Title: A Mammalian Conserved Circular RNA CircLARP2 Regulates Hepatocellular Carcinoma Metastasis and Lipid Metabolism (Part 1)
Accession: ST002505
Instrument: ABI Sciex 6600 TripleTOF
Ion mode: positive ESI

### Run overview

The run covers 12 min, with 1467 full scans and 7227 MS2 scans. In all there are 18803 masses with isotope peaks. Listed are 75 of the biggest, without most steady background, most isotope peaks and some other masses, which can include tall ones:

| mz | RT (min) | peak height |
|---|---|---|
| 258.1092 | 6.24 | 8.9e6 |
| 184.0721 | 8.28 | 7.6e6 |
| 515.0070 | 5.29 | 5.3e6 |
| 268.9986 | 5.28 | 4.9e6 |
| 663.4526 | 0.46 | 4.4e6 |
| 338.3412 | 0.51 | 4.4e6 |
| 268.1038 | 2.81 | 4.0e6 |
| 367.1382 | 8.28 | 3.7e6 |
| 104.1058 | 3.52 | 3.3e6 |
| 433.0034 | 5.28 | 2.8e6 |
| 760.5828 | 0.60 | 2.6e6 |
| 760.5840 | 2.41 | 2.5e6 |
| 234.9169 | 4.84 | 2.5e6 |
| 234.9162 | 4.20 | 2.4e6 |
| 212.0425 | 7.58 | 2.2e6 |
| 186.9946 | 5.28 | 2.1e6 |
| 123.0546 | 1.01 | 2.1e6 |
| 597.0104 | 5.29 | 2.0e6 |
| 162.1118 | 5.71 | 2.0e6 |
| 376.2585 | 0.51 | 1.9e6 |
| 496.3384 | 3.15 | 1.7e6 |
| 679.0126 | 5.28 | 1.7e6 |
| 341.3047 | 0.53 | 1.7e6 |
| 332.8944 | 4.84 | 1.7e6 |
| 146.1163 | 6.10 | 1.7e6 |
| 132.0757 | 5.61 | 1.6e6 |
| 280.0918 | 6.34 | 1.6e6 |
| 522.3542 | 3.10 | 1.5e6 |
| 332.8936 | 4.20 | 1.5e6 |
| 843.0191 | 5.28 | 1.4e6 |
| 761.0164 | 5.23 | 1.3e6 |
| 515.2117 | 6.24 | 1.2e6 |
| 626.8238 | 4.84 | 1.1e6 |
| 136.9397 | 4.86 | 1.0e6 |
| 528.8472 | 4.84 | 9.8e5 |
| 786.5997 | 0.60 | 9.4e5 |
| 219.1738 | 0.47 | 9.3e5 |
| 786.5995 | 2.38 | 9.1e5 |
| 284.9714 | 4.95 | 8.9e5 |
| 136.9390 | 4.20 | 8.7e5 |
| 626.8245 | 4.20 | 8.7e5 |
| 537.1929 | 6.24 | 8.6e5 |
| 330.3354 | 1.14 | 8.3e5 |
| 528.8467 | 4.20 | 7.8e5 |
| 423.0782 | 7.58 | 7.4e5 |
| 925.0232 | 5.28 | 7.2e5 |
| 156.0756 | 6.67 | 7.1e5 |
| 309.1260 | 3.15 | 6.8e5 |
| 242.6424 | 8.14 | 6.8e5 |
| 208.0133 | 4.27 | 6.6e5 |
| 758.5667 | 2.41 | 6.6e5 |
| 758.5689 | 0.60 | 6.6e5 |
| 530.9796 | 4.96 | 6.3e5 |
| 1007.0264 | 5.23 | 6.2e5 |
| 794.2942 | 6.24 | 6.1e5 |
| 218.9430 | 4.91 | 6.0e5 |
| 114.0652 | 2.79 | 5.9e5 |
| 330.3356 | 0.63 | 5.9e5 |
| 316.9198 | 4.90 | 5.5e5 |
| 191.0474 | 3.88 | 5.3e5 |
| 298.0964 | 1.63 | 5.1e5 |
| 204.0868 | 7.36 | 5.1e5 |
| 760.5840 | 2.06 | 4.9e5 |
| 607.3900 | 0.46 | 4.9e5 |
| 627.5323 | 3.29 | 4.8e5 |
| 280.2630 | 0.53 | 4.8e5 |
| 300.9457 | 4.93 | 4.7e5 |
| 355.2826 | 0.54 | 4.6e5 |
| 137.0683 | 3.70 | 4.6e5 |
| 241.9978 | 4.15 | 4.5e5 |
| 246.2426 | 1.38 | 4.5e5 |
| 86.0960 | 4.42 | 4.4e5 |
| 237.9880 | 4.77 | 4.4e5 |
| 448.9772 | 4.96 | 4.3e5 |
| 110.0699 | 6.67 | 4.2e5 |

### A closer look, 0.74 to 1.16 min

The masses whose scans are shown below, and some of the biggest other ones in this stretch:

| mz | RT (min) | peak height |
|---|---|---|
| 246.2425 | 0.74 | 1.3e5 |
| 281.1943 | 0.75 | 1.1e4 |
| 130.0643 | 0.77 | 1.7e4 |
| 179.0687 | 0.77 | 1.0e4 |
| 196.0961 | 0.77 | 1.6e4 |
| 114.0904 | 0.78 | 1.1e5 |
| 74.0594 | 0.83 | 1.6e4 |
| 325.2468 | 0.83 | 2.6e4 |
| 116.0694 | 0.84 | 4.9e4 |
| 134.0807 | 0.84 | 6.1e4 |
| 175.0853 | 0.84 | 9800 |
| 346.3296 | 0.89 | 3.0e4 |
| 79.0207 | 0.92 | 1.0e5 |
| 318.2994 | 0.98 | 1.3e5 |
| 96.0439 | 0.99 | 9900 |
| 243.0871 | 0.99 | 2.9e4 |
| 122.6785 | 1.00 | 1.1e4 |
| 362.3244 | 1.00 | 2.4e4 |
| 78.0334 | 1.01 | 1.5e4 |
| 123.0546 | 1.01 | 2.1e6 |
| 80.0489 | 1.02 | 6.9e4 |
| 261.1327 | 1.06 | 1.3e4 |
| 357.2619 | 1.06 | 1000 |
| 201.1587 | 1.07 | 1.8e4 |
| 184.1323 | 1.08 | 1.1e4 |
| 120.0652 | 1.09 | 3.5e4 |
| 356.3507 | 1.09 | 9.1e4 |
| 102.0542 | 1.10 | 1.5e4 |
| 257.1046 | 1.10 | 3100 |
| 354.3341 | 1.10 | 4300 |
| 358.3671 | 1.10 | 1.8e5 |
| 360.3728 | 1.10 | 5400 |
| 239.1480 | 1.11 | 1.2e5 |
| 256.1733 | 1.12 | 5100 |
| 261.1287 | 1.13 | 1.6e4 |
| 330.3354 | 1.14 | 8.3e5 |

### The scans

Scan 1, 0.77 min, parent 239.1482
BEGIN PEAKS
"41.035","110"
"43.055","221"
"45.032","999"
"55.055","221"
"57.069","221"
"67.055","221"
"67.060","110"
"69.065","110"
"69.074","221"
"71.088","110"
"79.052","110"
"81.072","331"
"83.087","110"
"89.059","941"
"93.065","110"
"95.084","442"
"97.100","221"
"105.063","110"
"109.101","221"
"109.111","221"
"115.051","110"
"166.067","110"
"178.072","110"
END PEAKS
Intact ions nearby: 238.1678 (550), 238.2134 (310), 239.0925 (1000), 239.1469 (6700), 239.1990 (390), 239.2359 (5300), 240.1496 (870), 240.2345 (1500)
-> Tentative composition C10H23O6+. A better scan would help confirm this. Estimated probability 0.73. The spectrum may be mixed.
Peaks:
  43.055 C3H7+
  45.032 C2H5O+
  55.055 C4H7+
  57.069 C4H9+
  67.055 C5H7+
  89.059 C4H9O2+
  97.100 C7H13+
  109.101 C8H13+

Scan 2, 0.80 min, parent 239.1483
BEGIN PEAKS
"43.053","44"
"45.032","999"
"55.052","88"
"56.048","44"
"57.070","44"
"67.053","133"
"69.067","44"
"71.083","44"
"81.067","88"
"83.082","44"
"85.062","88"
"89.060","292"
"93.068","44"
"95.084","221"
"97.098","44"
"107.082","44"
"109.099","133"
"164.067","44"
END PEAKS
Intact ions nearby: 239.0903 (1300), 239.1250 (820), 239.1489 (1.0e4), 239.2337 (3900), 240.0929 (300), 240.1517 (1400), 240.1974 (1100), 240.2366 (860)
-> Likely pentaethylene glycol, OCCOCCOCCOCCOCCO (C10H22O6, [M+H]+). Estimated probability 0.71. Class: Organooxygen compounds. A better scan would help confirm this.
Ranked candidates for C10H22O6 [M+H]+:
  0.71 pentaethylene glycol, OCCOCCOCCOCCOCCO
  0.29 not listed
Peaks:
  43.053 C3H7+
  45.032 C2H5O+
  57.070 C4H9+
  67.053 C5H7+
  89.060 C4H9O2+ from *CCOCCO

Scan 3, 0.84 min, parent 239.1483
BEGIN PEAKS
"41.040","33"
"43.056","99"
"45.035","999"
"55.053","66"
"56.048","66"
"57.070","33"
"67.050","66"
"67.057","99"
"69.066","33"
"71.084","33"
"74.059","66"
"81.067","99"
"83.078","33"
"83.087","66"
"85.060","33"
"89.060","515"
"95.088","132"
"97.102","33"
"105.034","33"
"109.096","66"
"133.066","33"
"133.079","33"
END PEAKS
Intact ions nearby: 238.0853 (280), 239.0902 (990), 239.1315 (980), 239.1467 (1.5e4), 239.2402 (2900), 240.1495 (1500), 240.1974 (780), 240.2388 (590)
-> Composition C10H23O6+; not identified further. A better scan would help confirm this. Much of the strong signal is not assigned to this ion.

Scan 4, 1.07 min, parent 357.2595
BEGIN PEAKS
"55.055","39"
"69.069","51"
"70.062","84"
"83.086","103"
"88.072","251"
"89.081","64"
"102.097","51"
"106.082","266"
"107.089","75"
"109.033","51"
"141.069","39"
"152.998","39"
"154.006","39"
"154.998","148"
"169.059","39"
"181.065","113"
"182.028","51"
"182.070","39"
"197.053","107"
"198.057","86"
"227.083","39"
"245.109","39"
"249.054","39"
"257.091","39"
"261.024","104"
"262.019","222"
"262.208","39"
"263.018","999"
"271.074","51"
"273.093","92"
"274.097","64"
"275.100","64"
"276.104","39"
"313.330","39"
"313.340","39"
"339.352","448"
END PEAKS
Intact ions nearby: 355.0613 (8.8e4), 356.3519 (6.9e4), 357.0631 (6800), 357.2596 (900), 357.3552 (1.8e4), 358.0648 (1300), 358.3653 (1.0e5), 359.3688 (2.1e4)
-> By mass alone: 83.086 C6H11+, 69.069 C5H9+. Formula: undetermined. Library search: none. The spectrum may be mixed.

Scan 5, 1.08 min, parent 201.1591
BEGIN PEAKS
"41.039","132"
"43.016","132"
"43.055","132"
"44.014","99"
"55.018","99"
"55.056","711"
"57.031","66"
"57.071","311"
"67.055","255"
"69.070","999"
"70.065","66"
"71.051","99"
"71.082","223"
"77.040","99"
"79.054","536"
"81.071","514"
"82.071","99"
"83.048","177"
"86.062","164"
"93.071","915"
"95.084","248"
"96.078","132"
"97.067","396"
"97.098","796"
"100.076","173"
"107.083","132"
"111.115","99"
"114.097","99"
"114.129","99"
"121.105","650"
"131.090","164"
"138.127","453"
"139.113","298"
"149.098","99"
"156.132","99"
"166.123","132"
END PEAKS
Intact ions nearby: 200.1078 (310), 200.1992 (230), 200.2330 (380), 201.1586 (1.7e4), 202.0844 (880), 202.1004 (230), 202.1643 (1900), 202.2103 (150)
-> Tentative composition C10H21N2O2+. Another ion of the same compound would help confirm this. Estimated probability 0.89.
Peaks:
  41.039 C3H5+
  43.055 C3H7+
  44.014 CH2NO+
  55.018 C3H3O+
  57.071 C4H9+
  67.055 C5H7+
  69.070 C5H9+
  70.065 C4H8N+
  79.054 C6H7+
  81.071 C6H9+
  83.048 C5H7O+
  93.071 C7H9+
  100.076 C5H10NO+
  114.129 C7H16N+ (loss of C3H5NO2)
  138.127 C9H16N+ (loss of CH5NO2)
  166.123 C10H16NO+ (loss of H2O + NH3)

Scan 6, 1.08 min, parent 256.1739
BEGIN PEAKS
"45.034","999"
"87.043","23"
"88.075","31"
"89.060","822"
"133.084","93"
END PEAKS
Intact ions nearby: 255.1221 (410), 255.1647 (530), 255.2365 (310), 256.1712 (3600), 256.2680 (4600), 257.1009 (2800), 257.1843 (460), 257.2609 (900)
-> C10H26NO6+; most likely C10H22O6 as [M+NH4]+. No structure assigned. Estimated probability 0.95. Class: Organooxygen compounds.
Ranked candidates for C10H22O6 [M+NH4]+:
  0.16 pentaethylene glycol, OCCOCCOCCOCCOCCO
  0.84 not listed
Peaks:
  45.034 C2H5O+
  89.060 C4H9O2+

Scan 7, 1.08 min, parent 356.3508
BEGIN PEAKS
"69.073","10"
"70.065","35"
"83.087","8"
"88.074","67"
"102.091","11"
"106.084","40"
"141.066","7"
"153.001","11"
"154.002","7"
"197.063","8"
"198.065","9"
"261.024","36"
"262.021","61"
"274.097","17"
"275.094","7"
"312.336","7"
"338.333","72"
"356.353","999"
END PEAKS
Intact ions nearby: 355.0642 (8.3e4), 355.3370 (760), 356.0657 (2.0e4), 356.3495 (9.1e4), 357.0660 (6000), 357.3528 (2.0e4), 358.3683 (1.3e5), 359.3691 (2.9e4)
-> Tentative composition C22H46NO2+.

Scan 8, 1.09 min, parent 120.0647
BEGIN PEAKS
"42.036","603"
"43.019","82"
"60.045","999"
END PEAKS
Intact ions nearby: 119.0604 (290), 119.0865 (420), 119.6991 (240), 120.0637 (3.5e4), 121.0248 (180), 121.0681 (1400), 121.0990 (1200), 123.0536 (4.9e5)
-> [M+H]+ of C4H9NO3; best candidate, uncertain: COC(=O)C(N)CO. Estimated probability 0.62. Class: Carboxylic acids and derivatives.
Ranked candidates for C4H9NO3 [M+H]+:
  0.62 COC(=O)C(N)CO
  0.38 not listed
Peaks:
  60.045 C2H6NO+ (loss of C2H4O2)

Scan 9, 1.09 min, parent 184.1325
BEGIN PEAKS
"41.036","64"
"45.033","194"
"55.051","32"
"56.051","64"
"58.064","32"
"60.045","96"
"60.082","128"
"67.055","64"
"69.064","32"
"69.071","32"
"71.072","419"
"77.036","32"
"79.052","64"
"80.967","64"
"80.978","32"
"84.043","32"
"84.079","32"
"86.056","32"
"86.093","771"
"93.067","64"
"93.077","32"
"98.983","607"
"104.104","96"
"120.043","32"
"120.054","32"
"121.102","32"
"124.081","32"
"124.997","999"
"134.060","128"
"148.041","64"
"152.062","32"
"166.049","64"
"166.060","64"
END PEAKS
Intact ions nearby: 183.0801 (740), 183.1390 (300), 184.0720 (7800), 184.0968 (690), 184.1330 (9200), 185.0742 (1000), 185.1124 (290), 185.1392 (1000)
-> C10H18NO2+; most likely C10H18NO2 as [M]+. No structure assigned. Much of the strong signal is not assigned to this ion.

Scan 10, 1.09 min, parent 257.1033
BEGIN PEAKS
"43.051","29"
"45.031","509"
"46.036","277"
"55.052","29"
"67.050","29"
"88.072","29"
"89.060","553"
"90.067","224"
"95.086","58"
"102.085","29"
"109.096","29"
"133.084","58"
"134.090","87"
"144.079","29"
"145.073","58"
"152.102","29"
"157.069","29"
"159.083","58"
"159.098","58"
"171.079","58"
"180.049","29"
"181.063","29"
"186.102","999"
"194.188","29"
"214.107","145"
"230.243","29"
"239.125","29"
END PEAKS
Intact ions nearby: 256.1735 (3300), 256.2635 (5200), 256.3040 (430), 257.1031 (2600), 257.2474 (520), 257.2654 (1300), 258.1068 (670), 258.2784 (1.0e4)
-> Likely Lumiflavin, Cc1cc2nc3c(O)nc(=O)nc-3n(C)c2cc1C (C13H12N4O2, [M+H]+). Estimated probability 0.71. Class: Pteridines and derivatives. The spectrum may be mixed.
Ranked candidates for C13H12N4O2 [M+H]+:
  0.71 Lumiflavin, Cc1cc2nc3c(O)nc(=O)nc-3n(C)c2cc1C
  0.29 not listed
Peaks:
  186.102 C11H12N3+ (loss of C2HNO2)

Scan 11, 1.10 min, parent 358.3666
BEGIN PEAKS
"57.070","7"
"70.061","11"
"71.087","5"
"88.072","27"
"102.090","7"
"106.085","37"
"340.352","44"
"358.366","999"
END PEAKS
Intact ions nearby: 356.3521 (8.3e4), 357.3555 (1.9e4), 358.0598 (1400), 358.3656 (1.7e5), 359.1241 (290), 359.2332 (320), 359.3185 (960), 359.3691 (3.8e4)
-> Tentative composition C22H48NO2+. The call may need more than this one scan.

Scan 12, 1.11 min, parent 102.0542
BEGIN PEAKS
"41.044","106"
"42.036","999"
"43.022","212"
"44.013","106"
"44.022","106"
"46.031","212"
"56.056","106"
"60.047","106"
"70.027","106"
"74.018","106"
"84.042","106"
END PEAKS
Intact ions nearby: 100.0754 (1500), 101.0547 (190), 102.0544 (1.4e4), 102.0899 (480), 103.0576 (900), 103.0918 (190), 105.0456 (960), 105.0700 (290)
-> Tentative composition C4H8NO2+. Much of the strong signal is not assigned to this ion.

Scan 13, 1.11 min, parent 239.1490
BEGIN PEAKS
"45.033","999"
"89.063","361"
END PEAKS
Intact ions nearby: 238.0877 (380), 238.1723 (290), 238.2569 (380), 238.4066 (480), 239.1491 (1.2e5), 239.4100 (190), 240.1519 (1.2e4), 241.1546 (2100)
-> [M+H]+ of C10H22O6; best candidate, uncertain: pentaethylene glycol, OCCOCCOCCOCCOCCO. Estimated probability 0.66. Class: Organooxygen compounds.
Ranked candidates for C10H22O6 [M+H]+:
  0.66 pentaethylene glycol, OCCOCCOCCOCCOCCO
  0.34 not listed
Peaks:
  45.033 C2H5O+

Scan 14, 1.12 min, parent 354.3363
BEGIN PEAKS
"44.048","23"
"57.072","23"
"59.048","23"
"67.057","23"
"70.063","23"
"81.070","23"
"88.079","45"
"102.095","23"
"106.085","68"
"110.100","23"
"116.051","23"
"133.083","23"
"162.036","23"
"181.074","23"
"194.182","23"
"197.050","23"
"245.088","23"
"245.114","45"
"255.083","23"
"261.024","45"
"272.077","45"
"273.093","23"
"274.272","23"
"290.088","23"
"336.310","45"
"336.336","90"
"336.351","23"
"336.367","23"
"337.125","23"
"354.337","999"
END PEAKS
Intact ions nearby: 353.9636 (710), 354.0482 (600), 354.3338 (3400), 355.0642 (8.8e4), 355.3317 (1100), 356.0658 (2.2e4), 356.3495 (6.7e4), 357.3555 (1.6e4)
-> By mass alone: 106.085 C4H12NO2+, 81.070 C6H9+, 59.048 C3H7O+. Formula: undetermined. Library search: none.

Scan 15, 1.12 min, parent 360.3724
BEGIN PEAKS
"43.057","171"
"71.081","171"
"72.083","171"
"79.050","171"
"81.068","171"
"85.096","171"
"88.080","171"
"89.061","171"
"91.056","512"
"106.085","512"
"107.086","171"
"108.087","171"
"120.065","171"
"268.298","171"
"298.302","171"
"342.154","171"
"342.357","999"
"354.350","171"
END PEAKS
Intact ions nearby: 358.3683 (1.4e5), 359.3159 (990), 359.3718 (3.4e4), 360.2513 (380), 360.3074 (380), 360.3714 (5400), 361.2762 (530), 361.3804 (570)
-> By mass alone: 120.065 C4H10NO3+, 106.085 C4H12NO2+. Formula: undetermined. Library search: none.

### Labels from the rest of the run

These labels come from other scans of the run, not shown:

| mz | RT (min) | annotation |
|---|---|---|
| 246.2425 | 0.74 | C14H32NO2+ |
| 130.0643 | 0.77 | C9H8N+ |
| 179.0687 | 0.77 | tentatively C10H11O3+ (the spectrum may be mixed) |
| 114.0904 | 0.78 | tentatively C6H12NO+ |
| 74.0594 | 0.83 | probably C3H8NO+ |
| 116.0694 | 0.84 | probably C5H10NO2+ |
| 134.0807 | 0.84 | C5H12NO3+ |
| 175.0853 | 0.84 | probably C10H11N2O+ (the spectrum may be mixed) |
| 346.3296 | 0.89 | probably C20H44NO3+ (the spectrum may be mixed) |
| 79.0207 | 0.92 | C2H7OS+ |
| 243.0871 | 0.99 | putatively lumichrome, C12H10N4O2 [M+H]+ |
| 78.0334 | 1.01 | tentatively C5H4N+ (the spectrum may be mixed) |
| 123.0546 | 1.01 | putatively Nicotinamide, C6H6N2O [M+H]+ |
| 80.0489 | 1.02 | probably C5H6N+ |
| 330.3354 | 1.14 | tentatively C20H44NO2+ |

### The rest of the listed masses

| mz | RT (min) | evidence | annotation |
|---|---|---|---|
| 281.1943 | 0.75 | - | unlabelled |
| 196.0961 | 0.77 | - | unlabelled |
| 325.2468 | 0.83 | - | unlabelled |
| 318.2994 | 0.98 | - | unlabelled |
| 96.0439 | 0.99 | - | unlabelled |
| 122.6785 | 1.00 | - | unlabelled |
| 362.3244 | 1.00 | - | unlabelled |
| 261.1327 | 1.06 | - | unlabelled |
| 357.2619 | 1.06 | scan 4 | unlabelled |
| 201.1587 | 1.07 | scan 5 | tentatively C10H21N2O2+ |
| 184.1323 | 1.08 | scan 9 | probably C10H18NO2 [M]+ (the spectrum may be mixed) |
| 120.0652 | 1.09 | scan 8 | tentatively COC(=O)C(N)CO, C4H9NO3 [M+H]+ |
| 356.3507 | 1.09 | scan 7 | tentatively C22H46NO2+ |
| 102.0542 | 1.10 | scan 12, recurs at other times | tentatively C4H8NO2+ (the spectrum may be mixed) (perhaps background, or a peak's tail) |
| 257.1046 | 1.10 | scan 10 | likely Lumiflavin, C13H12N4O2 [M+H]+ (the spectrum may be mixed) |
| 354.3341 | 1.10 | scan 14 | unlabelled |
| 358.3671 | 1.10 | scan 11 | tentatively C22H48NO2+ |
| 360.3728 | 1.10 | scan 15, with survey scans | probably an isotope peak of 358.3671 |
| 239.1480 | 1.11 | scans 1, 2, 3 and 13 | likely pentaethylene glycol, C10H22O6 [M+H]+, usually a lab contaminant |
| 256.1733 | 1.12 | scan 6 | probably C10H22O6 [M+NH4]+ |
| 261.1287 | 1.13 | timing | probably [M+Na]+ of the molecule that gives 239.1480 (likely pentaethylene glycol), usually a lab contaminant |

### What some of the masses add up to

- At 1.11 min, 2 masses probably come from one molecule, likely pentaethylene glycol (C10H22O6), usually a lab contaminant: 239.1480 [M+H]+ and 261.1287 [M+Na]+.